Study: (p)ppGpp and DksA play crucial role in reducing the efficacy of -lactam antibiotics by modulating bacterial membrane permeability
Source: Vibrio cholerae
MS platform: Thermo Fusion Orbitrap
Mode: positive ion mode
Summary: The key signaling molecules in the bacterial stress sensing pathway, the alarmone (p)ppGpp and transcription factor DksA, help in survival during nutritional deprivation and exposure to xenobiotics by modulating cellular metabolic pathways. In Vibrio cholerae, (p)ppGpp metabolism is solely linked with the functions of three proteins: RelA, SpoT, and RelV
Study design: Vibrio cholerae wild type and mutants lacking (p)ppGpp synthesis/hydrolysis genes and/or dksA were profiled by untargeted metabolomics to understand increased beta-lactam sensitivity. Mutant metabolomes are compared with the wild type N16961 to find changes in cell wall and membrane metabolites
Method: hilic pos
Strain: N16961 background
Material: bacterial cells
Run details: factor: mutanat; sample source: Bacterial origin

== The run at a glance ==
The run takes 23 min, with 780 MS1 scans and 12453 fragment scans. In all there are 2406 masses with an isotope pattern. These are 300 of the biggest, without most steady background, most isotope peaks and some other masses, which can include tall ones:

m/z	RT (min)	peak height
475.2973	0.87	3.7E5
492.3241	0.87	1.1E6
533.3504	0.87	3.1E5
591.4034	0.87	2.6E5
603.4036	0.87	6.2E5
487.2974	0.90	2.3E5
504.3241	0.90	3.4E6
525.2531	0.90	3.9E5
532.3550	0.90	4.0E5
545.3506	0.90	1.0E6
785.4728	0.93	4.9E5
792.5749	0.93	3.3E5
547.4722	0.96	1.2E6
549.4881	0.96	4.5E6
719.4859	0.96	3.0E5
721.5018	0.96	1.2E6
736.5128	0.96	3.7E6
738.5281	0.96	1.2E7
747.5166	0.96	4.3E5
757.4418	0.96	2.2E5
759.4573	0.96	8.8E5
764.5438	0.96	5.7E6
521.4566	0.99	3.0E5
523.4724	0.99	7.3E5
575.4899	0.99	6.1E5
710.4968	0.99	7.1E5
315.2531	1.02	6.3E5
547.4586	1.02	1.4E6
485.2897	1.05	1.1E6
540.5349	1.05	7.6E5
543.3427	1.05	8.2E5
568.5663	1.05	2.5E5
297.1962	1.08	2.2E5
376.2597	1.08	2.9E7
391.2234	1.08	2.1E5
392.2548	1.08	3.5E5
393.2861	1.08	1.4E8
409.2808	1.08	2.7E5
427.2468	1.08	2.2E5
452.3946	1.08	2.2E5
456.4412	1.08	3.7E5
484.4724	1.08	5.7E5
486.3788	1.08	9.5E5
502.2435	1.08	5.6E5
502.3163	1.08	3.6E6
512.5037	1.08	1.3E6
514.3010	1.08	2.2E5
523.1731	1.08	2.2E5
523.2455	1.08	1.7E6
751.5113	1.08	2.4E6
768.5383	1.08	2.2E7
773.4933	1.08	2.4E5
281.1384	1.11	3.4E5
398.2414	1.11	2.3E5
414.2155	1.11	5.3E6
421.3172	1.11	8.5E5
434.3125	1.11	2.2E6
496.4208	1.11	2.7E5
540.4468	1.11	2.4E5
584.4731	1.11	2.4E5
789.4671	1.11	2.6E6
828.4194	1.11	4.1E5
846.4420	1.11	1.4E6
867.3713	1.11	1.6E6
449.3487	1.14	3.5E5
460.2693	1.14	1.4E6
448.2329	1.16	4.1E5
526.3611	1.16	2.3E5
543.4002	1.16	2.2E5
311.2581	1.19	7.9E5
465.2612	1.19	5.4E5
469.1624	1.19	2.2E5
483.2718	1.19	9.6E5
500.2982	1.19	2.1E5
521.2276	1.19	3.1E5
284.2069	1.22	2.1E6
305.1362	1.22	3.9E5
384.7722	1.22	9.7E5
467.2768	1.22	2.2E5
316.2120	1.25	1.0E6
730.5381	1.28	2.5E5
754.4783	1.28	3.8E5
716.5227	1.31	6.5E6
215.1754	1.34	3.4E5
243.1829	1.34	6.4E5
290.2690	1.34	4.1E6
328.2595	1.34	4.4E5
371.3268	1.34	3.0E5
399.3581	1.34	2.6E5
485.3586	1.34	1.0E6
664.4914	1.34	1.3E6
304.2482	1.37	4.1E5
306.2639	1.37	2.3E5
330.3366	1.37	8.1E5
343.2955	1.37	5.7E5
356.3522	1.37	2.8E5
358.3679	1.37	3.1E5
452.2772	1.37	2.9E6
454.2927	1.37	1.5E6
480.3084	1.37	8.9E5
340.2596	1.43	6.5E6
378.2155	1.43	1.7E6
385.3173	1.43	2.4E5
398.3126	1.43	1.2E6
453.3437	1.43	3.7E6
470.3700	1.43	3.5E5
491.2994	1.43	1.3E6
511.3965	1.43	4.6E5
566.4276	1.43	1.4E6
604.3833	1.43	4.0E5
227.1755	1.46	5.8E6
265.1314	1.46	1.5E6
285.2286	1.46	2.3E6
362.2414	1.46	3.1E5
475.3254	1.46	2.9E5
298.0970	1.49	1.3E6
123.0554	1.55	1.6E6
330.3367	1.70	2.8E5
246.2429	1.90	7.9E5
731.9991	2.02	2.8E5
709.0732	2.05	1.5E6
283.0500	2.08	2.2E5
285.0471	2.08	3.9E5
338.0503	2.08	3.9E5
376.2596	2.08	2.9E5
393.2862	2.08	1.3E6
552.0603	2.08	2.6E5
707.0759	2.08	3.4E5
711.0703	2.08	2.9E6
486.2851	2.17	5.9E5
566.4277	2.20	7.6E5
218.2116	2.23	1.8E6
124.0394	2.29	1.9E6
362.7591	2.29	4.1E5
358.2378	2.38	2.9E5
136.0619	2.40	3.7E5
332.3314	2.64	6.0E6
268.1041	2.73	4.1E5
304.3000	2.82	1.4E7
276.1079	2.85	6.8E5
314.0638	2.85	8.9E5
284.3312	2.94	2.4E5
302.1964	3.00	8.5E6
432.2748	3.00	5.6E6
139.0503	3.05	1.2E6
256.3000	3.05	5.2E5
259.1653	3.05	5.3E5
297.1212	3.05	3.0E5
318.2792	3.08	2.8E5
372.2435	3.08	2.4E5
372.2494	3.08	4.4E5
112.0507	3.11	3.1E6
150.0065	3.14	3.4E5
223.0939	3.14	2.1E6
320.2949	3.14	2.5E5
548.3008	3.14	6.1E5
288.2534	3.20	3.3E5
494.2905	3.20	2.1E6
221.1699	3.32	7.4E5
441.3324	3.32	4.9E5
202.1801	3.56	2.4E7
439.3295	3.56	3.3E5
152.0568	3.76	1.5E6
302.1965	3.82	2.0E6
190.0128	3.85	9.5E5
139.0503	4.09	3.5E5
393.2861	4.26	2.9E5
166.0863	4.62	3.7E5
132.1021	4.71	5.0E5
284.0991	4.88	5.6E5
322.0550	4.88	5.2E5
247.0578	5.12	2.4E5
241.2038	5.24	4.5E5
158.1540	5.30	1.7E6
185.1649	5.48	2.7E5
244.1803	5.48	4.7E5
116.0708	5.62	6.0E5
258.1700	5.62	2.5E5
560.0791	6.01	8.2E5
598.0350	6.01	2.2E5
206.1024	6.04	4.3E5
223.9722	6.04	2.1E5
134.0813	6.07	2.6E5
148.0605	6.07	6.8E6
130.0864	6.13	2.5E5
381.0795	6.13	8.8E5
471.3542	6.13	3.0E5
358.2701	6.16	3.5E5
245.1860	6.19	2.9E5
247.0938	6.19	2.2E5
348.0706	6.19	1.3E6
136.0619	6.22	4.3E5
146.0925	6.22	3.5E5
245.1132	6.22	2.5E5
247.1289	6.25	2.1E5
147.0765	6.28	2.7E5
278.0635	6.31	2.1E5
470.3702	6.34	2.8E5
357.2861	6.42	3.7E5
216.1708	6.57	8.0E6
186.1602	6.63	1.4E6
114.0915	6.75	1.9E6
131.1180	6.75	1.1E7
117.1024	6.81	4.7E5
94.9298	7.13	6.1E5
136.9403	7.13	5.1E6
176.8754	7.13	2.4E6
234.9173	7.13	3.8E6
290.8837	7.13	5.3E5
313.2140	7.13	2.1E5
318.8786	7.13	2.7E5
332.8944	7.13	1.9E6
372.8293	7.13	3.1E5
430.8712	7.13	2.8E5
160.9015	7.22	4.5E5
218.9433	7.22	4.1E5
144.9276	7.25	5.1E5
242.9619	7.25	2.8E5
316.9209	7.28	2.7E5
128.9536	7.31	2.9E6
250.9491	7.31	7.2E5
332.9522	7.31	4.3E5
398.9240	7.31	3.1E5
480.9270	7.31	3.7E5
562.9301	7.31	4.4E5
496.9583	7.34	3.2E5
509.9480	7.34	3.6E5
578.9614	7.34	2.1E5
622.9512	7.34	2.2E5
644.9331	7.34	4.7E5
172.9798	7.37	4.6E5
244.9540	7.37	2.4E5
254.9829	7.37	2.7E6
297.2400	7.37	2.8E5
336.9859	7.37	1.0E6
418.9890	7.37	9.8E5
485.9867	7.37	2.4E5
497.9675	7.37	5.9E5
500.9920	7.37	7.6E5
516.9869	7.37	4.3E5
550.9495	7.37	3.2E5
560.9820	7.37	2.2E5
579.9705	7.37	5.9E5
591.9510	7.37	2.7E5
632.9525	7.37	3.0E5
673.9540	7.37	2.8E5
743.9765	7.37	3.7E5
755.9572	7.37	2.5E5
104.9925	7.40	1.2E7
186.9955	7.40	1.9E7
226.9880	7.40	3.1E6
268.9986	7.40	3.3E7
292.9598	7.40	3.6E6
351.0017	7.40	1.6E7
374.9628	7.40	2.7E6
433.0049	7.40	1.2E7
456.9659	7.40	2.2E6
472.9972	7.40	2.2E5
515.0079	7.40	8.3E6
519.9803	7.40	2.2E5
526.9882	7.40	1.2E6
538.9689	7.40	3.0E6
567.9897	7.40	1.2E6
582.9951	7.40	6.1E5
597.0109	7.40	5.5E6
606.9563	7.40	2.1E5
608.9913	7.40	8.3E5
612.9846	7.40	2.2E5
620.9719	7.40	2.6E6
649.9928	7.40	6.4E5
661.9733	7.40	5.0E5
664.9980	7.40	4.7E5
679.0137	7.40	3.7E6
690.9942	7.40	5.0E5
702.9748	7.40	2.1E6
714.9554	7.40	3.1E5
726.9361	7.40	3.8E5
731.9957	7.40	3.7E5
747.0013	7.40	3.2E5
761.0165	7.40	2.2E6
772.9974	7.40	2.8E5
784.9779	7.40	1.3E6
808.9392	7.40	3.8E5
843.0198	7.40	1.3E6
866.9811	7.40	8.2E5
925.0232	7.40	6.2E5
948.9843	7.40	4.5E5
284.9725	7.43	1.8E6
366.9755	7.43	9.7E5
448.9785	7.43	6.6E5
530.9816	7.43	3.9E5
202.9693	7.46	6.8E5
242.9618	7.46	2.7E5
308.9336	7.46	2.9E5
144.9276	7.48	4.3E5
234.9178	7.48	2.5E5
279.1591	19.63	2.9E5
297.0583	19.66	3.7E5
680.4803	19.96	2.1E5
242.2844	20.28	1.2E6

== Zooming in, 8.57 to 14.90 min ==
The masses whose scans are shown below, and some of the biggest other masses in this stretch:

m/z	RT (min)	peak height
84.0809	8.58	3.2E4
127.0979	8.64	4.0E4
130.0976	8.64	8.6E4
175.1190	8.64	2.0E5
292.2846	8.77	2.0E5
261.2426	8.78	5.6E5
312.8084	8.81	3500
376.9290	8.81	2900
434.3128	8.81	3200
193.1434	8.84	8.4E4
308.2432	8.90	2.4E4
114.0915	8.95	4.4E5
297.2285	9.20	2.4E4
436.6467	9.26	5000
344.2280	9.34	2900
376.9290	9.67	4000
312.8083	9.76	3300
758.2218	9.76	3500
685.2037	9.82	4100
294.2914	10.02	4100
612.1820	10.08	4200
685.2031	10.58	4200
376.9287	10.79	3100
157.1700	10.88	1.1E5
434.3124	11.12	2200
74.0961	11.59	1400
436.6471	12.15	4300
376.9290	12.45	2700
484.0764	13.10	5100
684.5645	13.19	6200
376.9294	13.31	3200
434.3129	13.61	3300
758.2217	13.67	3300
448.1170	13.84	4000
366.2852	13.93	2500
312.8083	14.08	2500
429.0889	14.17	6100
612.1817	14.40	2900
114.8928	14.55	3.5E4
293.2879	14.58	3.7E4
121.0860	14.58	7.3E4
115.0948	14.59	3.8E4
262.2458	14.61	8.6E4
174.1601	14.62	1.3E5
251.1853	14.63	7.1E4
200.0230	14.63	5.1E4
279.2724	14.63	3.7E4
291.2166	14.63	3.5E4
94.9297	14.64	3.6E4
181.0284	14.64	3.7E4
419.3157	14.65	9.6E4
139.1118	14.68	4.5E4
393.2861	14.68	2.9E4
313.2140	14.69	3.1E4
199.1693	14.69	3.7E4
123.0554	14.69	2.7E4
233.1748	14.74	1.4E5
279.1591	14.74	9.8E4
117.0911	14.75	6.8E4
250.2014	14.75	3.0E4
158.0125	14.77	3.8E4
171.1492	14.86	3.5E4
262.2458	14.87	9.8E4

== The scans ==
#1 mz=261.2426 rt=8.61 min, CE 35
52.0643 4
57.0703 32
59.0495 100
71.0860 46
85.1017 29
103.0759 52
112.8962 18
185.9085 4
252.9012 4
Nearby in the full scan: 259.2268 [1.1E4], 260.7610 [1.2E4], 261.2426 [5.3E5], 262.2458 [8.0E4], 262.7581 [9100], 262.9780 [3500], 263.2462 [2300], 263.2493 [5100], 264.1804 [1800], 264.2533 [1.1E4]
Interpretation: Likely formula C15H32O3 ([M+H]+, ion C15H33O3+).
Assigned peaks: 57.0703: C4H9+; 59.0495: C3H7O+; 71.0860: C5H11+; 85.1017: C6H13+; 103.0759: C5H11O2+
Structure candidates for C15H32O3 [M+H]+, most likely first: 1-[2-(2-methoxyethoxy)ethoxy]decane, CCCCCCCCCCOCCOCCOC, p=0.45; none of these, p=0.55

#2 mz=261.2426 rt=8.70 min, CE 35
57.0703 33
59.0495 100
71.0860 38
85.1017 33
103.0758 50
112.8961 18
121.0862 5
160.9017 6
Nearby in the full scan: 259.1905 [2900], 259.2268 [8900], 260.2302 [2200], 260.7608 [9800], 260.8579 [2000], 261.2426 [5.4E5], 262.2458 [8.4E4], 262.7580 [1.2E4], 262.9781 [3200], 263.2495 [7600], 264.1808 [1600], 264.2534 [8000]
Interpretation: Likely formula C15H32O3 ([M+H]+, ion C15H33O3+).
Assigned peaks: 57.0703: C4H9+; 59.0495: C3H7O+; 71.0860: C5H11+; 85.1017: C6H13+; 103.0758: C5H11O2+; 121.0862: C5H13O3+
Structure candidates for C15H32O3 [M+H]+, most likely first: 1-[2-(2-methoxyethoxy)ethoxy]decane, CCCCCCCCCCOCCOCCOC, p=0.45; none of these, p=0.55

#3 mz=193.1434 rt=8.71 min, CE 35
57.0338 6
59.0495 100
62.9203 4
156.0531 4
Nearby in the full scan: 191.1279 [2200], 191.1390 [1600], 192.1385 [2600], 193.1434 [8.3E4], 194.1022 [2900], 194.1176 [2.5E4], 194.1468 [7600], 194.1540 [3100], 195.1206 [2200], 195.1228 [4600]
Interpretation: Composition C9H21O4+; not identified further.
Assigned peaks: 57.0338: C3H5O+; 59.0495: C3H7O+

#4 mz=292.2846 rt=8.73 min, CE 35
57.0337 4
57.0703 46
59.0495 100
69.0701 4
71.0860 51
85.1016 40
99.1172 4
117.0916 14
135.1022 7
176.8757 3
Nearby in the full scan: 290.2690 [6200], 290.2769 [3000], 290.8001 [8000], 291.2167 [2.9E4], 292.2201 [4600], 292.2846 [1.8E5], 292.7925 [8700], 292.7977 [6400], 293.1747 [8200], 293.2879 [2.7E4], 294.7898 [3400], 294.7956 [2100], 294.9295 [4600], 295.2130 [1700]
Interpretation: Likely formula C16H34O3 ([M+NH4]+, ion C16H38NO3+).
Assigned peaks: 57.0703: C4H9+; 59.0495: C3H7O+; 71.0860: C5H11+; 85.1016: C6H13+; 99.1172: C7H15+; 117.0916: C6H13O2+; 135.1022: C6H15O3+

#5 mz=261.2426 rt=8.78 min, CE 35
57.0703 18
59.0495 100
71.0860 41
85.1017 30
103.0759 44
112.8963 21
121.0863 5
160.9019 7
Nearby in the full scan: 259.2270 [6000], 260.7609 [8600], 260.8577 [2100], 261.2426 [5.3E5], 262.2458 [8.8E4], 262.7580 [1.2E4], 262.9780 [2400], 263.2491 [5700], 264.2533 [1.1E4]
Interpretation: Likely formula C15H32O3 ([M+H]+, ion C15H33O3+).
Assigned peaks: 57.0703: C4H9+; 59.0495: C3H7O+; 71.0860: C5H11+; 85.1017: C6H13+; 103.0759: C5H11O2+; 121.0863: C5H13O3+
Structure candidates for C15H32O3 [M+H]+, most likely first: 1-[2-(2-methoxyethoxy)ethoxy]decane, CCCCCCCCCCOCCOCCOC, p=0.45; none of these, p=0.55

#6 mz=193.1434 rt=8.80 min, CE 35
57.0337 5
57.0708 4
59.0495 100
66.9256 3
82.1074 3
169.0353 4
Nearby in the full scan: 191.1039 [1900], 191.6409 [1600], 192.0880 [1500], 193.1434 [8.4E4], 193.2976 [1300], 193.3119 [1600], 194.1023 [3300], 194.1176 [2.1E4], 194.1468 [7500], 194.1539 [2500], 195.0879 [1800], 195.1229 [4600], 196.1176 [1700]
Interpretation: Composition C9H21O4+; not identified further.
Assigned peaks: 57.0337: C3H5O+; 59.0495: C3H7O+

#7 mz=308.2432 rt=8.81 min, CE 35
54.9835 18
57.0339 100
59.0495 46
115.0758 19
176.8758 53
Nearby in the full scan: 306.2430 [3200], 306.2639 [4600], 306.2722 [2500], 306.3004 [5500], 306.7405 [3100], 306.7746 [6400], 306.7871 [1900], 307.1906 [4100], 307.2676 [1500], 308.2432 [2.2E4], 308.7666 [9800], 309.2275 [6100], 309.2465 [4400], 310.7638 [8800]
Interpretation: Composition C15H34NO5+; not identified further. This ion alone may not settle the call.
Assigned peaks: 57.0339: C3H5O+; 59.0495: C3H7O+; 115.0758: C6H11O2+

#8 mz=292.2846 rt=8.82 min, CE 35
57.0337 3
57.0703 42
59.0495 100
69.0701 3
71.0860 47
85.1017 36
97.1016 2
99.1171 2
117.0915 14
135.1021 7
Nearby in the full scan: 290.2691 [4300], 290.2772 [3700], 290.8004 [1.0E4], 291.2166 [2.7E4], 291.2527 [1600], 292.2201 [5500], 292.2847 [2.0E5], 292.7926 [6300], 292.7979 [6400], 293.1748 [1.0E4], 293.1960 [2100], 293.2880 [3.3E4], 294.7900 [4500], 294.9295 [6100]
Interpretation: Likely formula C16H34O3 ([M+NH4]+, ion C16H38NO3+).
Assigned peaks: 57.0703: C4H9+; 59.0495: C3H7O+; 71.0860: C5H11+; 85.1017: C6H13+; 117.0915: C6H13O2+; 135.1021: C6H15O3+

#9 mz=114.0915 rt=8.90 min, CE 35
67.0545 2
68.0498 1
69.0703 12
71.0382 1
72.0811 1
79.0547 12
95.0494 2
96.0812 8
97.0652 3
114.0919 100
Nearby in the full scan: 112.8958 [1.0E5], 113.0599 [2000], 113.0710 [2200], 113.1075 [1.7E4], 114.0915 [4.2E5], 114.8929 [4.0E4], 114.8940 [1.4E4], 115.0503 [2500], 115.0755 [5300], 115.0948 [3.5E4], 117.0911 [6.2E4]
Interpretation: Level 2: Caprolactam | C6H11NO | [M+H]+ | O=C1CCCCCN1 Ambiguous: Cyclohexanone oxime (ON=C1CCCCC1) fits too.
Assigned peaks: 67.0545: C5H7+ (CH5NO lost); 68.0498: C4H6N+ (C2H6O lost); 69.0703: C5H9+ (CH3NO lost); 72.0811: C4H10N+ (C2H2O lost); 79.0547: C6H7+ (H2O + NH3 lost); 96.0812: C6H10N+ (H2O lost); 97.0652: C6H9O+ (NH3 lost); 114.0919: precursor

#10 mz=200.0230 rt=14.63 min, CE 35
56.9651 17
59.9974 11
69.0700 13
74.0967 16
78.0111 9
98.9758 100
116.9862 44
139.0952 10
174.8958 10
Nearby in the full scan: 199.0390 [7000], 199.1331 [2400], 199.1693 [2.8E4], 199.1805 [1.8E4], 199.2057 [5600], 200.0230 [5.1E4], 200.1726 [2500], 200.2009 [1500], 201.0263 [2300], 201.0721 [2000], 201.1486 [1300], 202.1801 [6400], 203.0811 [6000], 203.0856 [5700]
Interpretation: Likely inorganic or metal-containing ion.

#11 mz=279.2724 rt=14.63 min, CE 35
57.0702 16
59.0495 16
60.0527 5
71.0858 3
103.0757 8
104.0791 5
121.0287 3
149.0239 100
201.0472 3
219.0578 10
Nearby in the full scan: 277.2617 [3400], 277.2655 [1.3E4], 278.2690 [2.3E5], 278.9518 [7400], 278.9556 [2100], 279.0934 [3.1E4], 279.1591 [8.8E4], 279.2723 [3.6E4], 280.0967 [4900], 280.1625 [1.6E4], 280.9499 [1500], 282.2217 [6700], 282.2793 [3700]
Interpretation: Composition C15H36NO3+; not identified further. The selected precursor is its M+1 isotope peak. The spectrum may be mixed.

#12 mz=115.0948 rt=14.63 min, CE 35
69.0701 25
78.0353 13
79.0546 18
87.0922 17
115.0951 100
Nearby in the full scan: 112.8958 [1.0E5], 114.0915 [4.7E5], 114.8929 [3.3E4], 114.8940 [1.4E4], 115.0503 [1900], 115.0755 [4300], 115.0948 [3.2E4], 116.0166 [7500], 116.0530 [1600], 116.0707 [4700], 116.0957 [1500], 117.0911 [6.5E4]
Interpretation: Composition C6H12NO+; not identified further. The selected precursor is its M+1 isotope peak. The spectrum may be mixed.

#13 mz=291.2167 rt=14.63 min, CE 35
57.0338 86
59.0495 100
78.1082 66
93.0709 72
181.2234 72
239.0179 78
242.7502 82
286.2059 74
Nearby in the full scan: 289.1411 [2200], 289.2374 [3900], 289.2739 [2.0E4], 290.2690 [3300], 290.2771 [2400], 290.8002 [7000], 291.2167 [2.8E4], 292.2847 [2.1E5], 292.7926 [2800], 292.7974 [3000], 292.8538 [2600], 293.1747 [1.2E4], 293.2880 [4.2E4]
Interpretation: Best ion formula, uncertain: C15H31O5+. Some main peaks are unassigned, so the spectrum may be mixed.

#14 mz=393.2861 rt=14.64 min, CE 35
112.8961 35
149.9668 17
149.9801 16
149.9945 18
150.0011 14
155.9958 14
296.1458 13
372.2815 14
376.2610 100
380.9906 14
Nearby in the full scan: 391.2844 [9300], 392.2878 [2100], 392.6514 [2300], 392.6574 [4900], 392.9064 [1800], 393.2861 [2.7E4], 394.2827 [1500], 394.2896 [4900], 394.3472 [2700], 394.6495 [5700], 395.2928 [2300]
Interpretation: Best ion formula, uncertain: C21H37N4O3+. A better scan would help confirm this. Some main peaks are unassigned, so the spectrum may be mixed.

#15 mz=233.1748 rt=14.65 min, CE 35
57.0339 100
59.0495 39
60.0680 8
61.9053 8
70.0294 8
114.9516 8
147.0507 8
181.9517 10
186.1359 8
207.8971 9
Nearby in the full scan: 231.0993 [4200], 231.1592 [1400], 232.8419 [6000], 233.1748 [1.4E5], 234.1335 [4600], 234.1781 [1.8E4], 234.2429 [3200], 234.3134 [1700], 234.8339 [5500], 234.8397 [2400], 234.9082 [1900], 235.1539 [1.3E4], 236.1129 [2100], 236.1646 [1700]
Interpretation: Best ion formula, uncertain: C12H25O4+.
Assigned peaks: 57.0339: C3H5O+; 59.0495: C3H7O+

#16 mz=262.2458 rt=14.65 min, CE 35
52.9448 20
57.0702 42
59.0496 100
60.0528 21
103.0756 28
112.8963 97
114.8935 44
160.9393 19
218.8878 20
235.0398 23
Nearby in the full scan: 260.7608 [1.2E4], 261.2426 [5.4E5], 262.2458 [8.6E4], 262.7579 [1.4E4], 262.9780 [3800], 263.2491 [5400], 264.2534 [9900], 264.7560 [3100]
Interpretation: Composition C15H33O3+; not identified further. The selected precursor is its M+1 isotope peak.

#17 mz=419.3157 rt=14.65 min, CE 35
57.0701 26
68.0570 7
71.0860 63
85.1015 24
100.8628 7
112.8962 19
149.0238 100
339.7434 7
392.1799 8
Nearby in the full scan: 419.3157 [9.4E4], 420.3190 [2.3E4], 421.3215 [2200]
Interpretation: Ranked ion formulas (unconfirmed): C26H43O4+ 0.79. Assuming C26H43O4+: assigned product ions: 149.0238 C8H5O3+, 85.1015 C6H13+, 71.0860 C5H11+, 57.0701 C4H9+. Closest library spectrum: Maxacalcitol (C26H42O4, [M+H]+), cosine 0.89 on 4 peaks; too weak to name it.

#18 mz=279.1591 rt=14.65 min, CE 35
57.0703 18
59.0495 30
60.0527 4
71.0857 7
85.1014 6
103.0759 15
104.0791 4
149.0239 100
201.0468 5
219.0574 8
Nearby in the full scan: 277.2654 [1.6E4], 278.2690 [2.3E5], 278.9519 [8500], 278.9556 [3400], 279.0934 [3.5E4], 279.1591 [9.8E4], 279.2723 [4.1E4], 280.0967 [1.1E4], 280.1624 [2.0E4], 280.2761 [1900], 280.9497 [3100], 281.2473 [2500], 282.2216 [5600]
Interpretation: Likely formula C16H22O4 ([M+H]+, ion C16H23O4+).
Assigned peaks: 57.0703: C4H9+; 59.0495: C3H7O+; 71.0857: C5H11+; 85.1014: C6H13+; 103.0759: C5H11O2+; 149.0239: C8H5O3+
Structure candidates for C16H22O4 [M+H]+, most likely first: Octyl hydrogen phthalate, CCCCCCCCOC(=O)c1ccccc1C(=O)O, p=0.19; Diisobutyl phthalate, CC(C)COC(=O)c1ccccc1C(=O)OCC(C)C, p=0.08; Dibutyl phthalate, CCCCOC(=O)c1ccccc1C(=O)OCCCC, p=0.07; none of these, p=0.66

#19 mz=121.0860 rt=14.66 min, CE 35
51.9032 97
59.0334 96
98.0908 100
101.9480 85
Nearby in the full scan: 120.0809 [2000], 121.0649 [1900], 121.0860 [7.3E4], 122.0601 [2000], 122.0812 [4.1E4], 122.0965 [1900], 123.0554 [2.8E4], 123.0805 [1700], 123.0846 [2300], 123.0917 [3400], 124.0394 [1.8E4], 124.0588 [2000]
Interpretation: Best ion formula, uncertain: C5H13O3+. Some main peaks are unassigned, so the spectrum may be mixed.

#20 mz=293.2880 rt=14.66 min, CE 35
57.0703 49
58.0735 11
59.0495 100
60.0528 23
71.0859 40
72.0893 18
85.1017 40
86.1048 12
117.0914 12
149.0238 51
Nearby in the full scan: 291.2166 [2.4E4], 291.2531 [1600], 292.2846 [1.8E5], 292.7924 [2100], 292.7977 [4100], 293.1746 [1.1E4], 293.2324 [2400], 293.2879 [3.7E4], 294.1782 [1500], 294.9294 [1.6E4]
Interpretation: Likely formula C16H34O3 ([M+NH4]+, ion C16H38NO3+). The selected precursor is its M+1 isotope peak.

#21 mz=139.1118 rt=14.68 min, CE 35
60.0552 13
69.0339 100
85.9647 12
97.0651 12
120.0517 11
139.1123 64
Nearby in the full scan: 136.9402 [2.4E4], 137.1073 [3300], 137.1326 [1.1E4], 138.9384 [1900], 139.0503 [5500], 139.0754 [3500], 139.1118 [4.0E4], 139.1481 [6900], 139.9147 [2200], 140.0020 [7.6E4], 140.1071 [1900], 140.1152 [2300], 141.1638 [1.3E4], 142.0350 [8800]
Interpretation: [M+H]+ of C9H14O; a weak lead is Isophorone, CC1=CC(=O)CC(C)(C)C1 or something close to it.
Assigned peaks: 69.0339: C4H5O+ (C5H10 lost); 97.0651: C6H9O+ (C3H6 lost); 139.1123: precursor
Structure candidates for C9H14O [M+H]+, most likely first: Isophorone, CC1=CC(=O)CC(C)(C)C1, p=0.48; Nona-2,5-dien-4-one, CC=CC(=O)C=CCCC, p=0.03; none of these, p=0.49

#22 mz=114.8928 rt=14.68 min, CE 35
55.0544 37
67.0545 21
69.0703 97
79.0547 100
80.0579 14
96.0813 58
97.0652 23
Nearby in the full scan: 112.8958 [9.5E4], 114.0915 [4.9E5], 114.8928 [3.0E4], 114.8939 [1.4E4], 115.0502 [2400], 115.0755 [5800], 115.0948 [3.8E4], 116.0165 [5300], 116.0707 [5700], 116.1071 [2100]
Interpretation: Formula: undetermined. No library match. The spectrum may be mixed.

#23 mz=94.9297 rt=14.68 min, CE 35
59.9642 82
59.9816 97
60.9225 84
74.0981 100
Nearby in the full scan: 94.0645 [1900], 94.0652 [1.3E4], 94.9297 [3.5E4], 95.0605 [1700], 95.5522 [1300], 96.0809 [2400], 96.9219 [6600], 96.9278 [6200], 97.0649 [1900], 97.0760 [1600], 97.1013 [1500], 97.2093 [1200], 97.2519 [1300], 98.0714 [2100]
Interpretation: Likely inorganic or metal-containing ion.

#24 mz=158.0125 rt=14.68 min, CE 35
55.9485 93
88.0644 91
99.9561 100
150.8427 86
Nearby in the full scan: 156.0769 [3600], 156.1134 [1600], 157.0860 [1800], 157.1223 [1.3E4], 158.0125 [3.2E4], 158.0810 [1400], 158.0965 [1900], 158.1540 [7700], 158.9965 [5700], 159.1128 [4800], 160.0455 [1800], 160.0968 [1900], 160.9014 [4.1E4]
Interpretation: Likely inorganic or metal-containing ion.

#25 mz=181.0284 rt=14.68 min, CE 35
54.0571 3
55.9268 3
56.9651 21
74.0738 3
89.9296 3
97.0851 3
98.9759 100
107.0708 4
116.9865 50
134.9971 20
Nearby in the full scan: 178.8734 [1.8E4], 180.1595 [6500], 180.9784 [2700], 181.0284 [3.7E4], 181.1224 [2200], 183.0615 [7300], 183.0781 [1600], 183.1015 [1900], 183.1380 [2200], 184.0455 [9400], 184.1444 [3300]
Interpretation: Likely inorganic or metal-containing ion.

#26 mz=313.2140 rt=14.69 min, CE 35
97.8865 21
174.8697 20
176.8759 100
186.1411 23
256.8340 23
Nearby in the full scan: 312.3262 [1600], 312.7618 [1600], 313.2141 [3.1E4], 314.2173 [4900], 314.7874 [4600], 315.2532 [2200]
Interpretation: Composition C16H34KO3+; not identified further. This ion alone may not settle the call. Some main peaks are unassigned, so the spectrum may be mixed.

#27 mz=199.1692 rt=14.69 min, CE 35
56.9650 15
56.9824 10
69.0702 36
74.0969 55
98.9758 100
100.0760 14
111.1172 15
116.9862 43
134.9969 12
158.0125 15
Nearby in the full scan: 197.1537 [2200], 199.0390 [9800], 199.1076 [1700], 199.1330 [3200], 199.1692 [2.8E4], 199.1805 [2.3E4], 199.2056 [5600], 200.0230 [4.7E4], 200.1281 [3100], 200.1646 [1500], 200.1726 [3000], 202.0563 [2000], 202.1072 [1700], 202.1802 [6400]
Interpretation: Best ion formula, uncertain: C12H23O2+. Some main peaks are unassigned, so the spectrum may be mixed. The spectrum may be mixed.

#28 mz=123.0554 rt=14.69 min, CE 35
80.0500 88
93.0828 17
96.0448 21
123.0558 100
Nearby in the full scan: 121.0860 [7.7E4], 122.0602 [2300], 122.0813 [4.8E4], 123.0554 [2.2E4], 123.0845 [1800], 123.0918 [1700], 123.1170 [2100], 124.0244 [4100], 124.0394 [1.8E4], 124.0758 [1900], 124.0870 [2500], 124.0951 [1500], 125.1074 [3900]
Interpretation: [M+H]+ of C6H6N2O; best candidate, uncertain: Nicotinamide, NC(=O)c1cccnc1.
Assigned peaks: 80.0500: C5H6N+ (HNCO lost); 96.0448: C5H6NO+ (HCN lost); 123.0558: precursor
Structure candidates for C6H6N2O [M+H]+, most likely first: Nicotinamide, NC(=O)c1cccnc1, p=0.50; Isonicotinamide, NC(=O)c1ccncc1, p=0.19; none of these, p=0.31

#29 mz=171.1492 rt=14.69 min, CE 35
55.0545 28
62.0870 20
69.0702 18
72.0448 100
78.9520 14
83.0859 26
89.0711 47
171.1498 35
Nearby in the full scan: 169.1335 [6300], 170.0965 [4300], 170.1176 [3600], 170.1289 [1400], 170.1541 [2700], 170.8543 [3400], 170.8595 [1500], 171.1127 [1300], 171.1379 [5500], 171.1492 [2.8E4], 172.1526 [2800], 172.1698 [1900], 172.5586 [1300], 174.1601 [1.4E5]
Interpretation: Likely formula C9H18N2O ([M+H]+, ion C9H19N2O+).
Assigned peaks: 55.0545: C4H7+; 69.0702: C5H9+; 72.0448: C3H6NO+ (C6H13N lost); 83.0859: C6H11+ (C3H8N2O lost); 89.0711: C3H9N2O+ (C6H10 lost); 171.1498: precursor
Structure candidates for C9H18N2O [M+H]+, most likely first: 3-Cyclohexyl-1,1-dimethylurea, CN(C)C(=O)NC1CCCCC1, p=0.13; none of these, p=0.87

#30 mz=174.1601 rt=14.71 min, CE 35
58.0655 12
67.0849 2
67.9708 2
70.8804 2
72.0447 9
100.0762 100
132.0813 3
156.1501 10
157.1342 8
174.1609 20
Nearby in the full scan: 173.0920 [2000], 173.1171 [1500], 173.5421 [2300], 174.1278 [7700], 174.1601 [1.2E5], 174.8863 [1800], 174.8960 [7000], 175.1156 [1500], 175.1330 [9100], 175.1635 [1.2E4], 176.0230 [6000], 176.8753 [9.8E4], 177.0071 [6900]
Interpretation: [M+H]+ of C8H19N3O; best candidate, uncertain: N-[3-(3-aminopropylamino)propyl]acetamide, CC(=O)NCCCNCCCN.
Assigned peaks: 58.0655: C3H8N+; 72.0447: C3H6NO+; 100.0762: C5H10NO+ (C3H10N2 lost); 156.1501: C8H18N3+ (H2O lost); 157.1342: C8H17N2O+ (NH3 lost); 174.1609: precursor
Structure candidates for C8H19N3O [M+H]+, most likely first: N-[3-(3-aminopropylamino)propyl]acetamide, CC(=O)NCCCNCCCN, p=0.52; none of these, p=0.48

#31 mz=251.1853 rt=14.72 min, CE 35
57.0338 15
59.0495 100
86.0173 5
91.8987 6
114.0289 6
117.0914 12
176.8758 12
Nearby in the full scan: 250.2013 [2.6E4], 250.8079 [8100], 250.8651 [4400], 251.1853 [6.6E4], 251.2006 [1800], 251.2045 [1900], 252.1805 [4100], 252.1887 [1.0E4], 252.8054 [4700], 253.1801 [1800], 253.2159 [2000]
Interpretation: [M+H]+ of C12H26O5; best candidate, uncertain: Tetrapropylene glycol, CC(O)COC(C)COC(C)COC(C)CO. Class: Organooxygen compounds.
Assigned peaks: 57.0338: C3H5O+; 59.0495: C3H7O+; 117.0914: C6H13O2+
Structure candidates for C12H26O5 [M+H]+, most likely first: Tetrapropylene glycol, CC(O)COC(C)COC(C)COC(C)CO, p=0.53; CC(O)COC(C)COCC(C)OCC(C)O, p=0.06; 1-[2-[2-(2-hydroxypropoxy)propoxy]propoxy]propan-2-ol, CC(O)COCC(C)OCC(C)OCC(C)O, p=0.05; CC(O)COCC(C)OC(C)COCC(C)O, p=0.05; 3-[3-[3-(3-hydroxypropoxy)propoxy]propoxy]propan-1-ol, OCCCOCCCOCCCOCCCO, p=0.05; none of these, p=0.26

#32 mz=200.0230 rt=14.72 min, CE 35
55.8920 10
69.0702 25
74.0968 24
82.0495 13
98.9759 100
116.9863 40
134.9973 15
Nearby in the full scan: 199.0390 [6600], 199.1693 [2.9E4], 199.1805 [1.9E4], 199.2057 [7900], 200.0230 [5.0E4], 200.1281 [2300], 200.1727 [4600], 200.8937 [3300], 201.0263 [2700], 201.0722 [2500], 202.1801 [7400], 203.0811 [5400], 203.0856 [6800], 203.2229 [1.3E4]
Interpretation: Likely inorganic or metal-containing ion.

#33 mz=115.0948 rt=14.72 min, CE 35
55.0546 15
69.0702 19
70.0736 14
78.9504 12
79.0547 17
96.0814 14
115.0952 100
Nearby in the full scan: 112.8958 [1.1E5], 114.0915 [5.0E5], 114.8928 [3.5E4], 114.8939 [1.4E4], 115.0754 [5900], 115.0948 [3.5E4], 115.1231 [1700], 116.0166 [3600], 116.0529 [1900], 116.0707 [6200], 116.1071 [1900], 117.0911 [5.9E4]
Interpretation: [M+H]+ of C6H11NO; best candidate, uncertain: Caprolactam, OC1=NCCCCC1. The selected precursor is its M+1 isotope peak. The spectrum may be mixed.

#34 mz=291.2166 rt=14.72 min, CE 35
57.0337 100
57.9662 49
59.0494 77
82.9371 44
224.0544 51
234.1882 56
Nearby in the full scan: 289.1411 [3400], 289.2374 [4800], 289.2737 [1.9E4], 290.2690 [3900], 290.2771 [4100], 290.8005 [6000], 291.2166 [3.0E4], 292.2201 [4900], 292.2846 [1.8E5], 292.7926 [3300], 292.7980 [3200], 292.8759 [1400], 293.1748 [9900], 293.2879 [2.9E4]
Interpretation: Best ion formula, uncertain: C15H31O5+. Some main peaks are unassigned, so the spectrum may be mixed.

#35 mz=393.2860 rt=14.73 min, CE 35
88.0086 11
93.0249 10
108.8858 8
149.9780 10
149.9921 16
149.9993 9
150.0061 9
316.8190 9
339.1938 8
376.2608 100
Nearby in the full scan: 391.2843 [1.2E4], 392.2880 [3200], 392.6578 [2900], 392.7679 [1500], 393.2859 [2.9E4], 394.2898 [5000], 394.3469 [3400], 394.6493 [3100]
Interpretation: [M+NH4]+ of C21H33N3O3; best candidate, uncertain: CC(C)(C)C(=O)Nc1cc(NC(=O)C(C)(C)C)cc(NC(=O)C(C)(C)C)c1. Class: Benzene and substituted derivatives. A better scan would help confirm this.
Assigned peaks: 376.2608: C21H34N3O3+ (NH3 lost)
Structure candidates for C21H33N3O3 [M+NH4]+, most likely first: CC(C)(C)C(=O)Nc1cc(NC(=O)C(C)(C)C)cc(NC(=O)C(C)(C)C)c1, p=0.56; none of these, p=0.44

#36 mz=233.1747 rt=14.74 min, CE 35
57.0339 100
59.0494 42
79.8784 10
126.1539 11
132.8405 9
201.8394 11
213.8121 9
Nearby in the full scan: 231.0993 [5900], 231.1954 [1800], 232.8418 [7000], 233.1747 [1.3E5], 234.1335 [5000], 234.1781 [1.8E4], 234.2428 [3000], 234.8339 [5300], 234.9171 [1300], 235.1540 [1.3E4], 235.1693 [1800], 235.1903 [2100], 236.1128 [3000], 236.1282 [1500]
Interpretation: Best ion formula, uncertain: C12H25O4+.
Assigned peaks: 57.0339: C3H5O+; 59.0494: C3H7O+
Structure candidates, most likely first: Tetrapropylene glycol, CC(O)COC(C)COC(C)COC(C)CO as [M+H-H2O]+, p=0.04; 3-[3-(3-prop-2-enoxypropoxy)propoxy]propan-1-ol, C=CCOCCCOCCCOCCCO as [M+H]+, p=0.04; CC=COC(C)COCC(C)OCC(C)O as [M+H]+ (in silico), p=0.03; none of these, p=0.89

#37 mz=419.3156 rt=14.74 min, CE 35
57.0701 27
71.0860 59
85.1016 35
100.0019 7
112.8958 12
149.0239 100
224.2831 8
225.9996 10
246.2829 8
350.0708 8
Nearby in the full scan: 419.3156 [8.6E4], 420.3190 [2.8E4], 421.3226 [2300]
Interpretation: Ranked ion formulas (unconfirmed): C26H43O4+ 0.73. If right, neutral C26H42O4, [M+H]+. Assuming C26H43O4+: fragment formulas: 149.0239 C8H5O3+, 85.1016 C6H13+, 71.0860 C5H11+, 57.0701 C4H9+. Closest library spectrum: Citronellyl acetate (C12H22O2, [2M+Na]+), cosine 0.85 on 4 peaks; too weak to name it.

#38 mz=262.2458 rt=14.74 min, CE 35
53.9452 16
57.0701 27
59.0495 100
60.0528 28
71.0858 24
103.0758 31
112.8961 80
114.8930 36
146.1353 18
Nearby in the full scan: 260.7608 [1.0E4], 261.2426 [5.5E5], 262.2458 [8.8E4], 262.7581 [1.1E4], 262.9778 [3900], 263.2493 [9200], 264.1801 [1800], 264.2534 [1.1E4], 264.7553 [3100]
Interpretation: Likely formula C15H32O3 ([M+H]+, ion C15H33O3+). The selected precursor is its M+1 isotope peak.

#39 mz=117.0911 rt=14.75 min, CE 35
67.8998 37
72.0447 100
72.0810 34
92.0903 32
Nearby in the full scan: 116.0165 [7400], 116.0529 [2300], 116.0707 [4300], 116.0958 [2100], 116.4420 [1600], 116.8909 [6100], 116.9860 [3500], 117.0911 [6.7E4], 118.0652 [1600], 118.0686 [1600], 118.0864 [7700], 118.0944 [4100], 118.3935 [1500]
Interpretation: Likely formula C6H12O2 ([M+H]+, ion C6H13O2+). Some main peaks are unassigned, so the spectrum may be mixed.

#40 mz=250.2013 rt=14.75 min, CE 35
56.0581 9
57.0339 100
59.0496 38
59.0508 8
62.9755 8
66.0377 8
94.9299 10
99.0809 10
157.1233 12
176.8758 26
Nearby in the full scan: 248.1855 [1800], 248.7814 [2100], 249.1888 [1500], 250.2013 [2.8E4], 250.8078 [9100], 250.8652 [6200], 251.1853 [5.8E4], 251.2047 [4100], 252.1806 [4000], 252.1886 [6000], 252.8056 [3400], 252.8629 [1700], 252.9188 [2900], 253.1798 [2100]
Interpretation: Best ion formula, uncertain: C12H28NO4+.
Assigned peaks: 57.0339: C3H5O+; 59.0496: C3H7O+; 99.0809: C6H11O+; 157.1233: C9H17O2+
Structure candidates for C12H24O4 [M+NH4]+, most likely first: C=CCOCC(C)OCC(C)OCC(C)O, p=0.31; 2-[2-(2-prop-2-enoxypropoxy)propoxy]propan-1-ol, C=CCOC(C)COC(C)COC(C)CO, p=0.05; none of these, p=0.64

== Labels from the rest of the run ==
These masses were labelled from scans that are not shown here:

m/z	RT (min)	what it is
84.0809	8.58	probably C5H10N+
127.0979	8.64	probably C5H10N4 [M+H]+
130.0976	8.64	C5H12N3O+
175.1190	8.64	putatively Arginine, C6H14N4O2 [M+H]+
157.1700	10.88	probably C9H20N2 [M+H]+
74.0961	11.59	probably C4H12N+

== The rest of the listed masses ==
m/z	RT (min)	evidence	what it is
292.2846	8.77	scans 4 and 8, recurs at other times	probably C16H34O3 [M+NH4]+ (perhaps background, or a peak's tail)
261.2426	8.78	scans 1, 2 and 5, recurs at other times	probably C15H32O3 [M+H]+ (perhaps background, or a peak's tail)
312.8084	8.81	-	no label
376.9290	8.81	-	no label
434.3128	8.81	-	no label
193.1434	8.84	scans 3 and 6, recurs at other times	C9H21O4+ (perhaps background, or a peak's tail)
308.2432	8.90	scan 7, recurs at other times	probably C15H34NO5+ (perhaps background, or a peak's tail)
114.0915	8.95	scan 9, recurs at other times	putatively Caprolactam or an isomer, C6H11NO [M+H]+, usually a lab contaminant (perhaps background, or a peak's tail)
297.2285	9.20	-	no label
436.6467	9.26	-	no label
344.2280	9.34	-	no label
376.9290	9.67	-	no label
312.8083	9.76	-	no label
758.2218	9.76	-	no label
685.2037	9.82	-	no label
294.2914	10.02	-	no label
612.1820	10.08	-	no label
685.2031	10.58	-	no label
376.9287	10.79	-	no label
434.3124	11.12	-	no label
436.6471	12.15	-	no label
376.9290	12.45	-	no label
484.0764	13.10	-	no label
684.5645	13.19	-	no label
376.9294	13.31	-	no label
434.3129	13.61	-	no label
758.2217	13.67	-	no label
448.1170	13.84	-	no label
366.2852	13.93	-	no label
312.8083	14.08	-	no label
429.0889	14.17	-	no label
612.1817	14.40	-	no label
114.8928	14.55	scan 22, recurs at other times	no label (perhaps background, or a peak's tail)
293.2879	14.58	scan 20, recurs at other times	perhaps an isotope peak of C16H38NO3+ (perhaps background, or a peak's tail)
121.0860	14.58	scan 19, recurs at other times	tentatively C5H13O3+ (the spectrum may be mixed) (perhaps background, or a peak's tail)
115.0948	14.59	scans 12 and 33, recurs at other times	perhaps an isotope peak of C6H12NO+ (perhaps background, or a peak's tail)
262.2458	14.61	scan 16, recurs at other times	perhaps an isotope peak of C15H33O3+ (perhaps background, or a peak's tail)
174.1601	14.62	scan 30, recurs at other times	tentatively N-[3-(3-aminopropylamino)propyl]acetamide, C8H19N3O [M+H]+ (perhaps background, or a peak's tail)
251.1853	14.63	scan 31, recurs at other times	tentatively Tetrapropylene glycol, C12H26O5 [M+H]+, usually a lab contaminant (perhaps background, or a peak's tail)
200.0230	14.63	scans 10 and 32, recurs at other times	probably an inorganic or metal-containing ion (perhaps background, or a peak's tail)
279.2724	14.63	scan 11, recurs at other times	perhaps an isotope peak of C15H36NO3+ (perhaps background, or a peak's tail)
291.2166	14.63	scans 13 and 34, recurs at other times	tentatively C15H31O5+ (the spectrum may be mixed) (perhaps background, or a peak's tail)
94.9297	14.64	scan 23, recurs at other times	probably an inorganic or metal-containing ion (perhaps background, or a peak's tail)
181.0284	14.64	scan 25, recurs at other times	probably an inorganic or metal-containing ion (perhaps background, or a peak's tail)
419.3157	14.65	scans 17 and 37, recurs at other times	no label (perhaps background, or a peak's tail)
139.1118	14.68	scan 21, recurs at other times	tentatively Isophorone or an isomer, C9H14O [M+H]+ (perhaps background, or a peak's tail)
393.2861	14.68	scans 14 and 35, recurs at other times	tentatively CC(C)(C)C(=O)Nc1cc(NC(=O)C(C)(C)C)cc(NC(=O)C(C)(C)C)c1, C21H33N3O3 [M+NH4]+, usually a lab contaminant (perhaps background, or a peak's tail)
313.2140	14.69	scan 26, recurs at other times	probably C16H34KO3+ (the spectrum may be mixed) (perhaps background, or a peak's tail)
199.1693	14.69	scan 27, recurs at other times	tentatively C12H23O2+ (the spectrum may be mixed) (perhaps background, or a peak's tail)
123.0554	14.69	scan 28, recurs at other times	tentatively Nicotinamide, C6H6N2O [M+H]+ (perhaps background, or a peak's tail)
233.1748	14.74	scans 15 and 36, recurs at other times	tentatively C12H25O4+ (perhaps background, or a peak's tail)
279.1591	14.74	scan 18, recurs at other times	probably C16H22O4 [M+H]+ (perhaps background, or a peak's tail)
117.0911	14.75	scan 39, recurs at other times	probably C6H12O2 [M+H]+ (the spectrum may be mixed) (perhaps background, or a peak's tail)
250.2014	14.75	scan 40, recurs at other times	tentatively C12H28NO4+ (perhaps background, or a peak's tail)
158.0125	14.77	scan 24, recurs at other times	probably an inorganic or metal-containing ion (perhaps background, or a peak's tail)
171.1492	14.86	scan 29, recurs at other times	probably C9H18N2O [M+H]+ (perhaps background, or a peak's tail)
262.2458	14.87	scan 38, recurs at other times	perhaps an isotope peak of C15H33O3+ (perhaps background, or a peak's tail)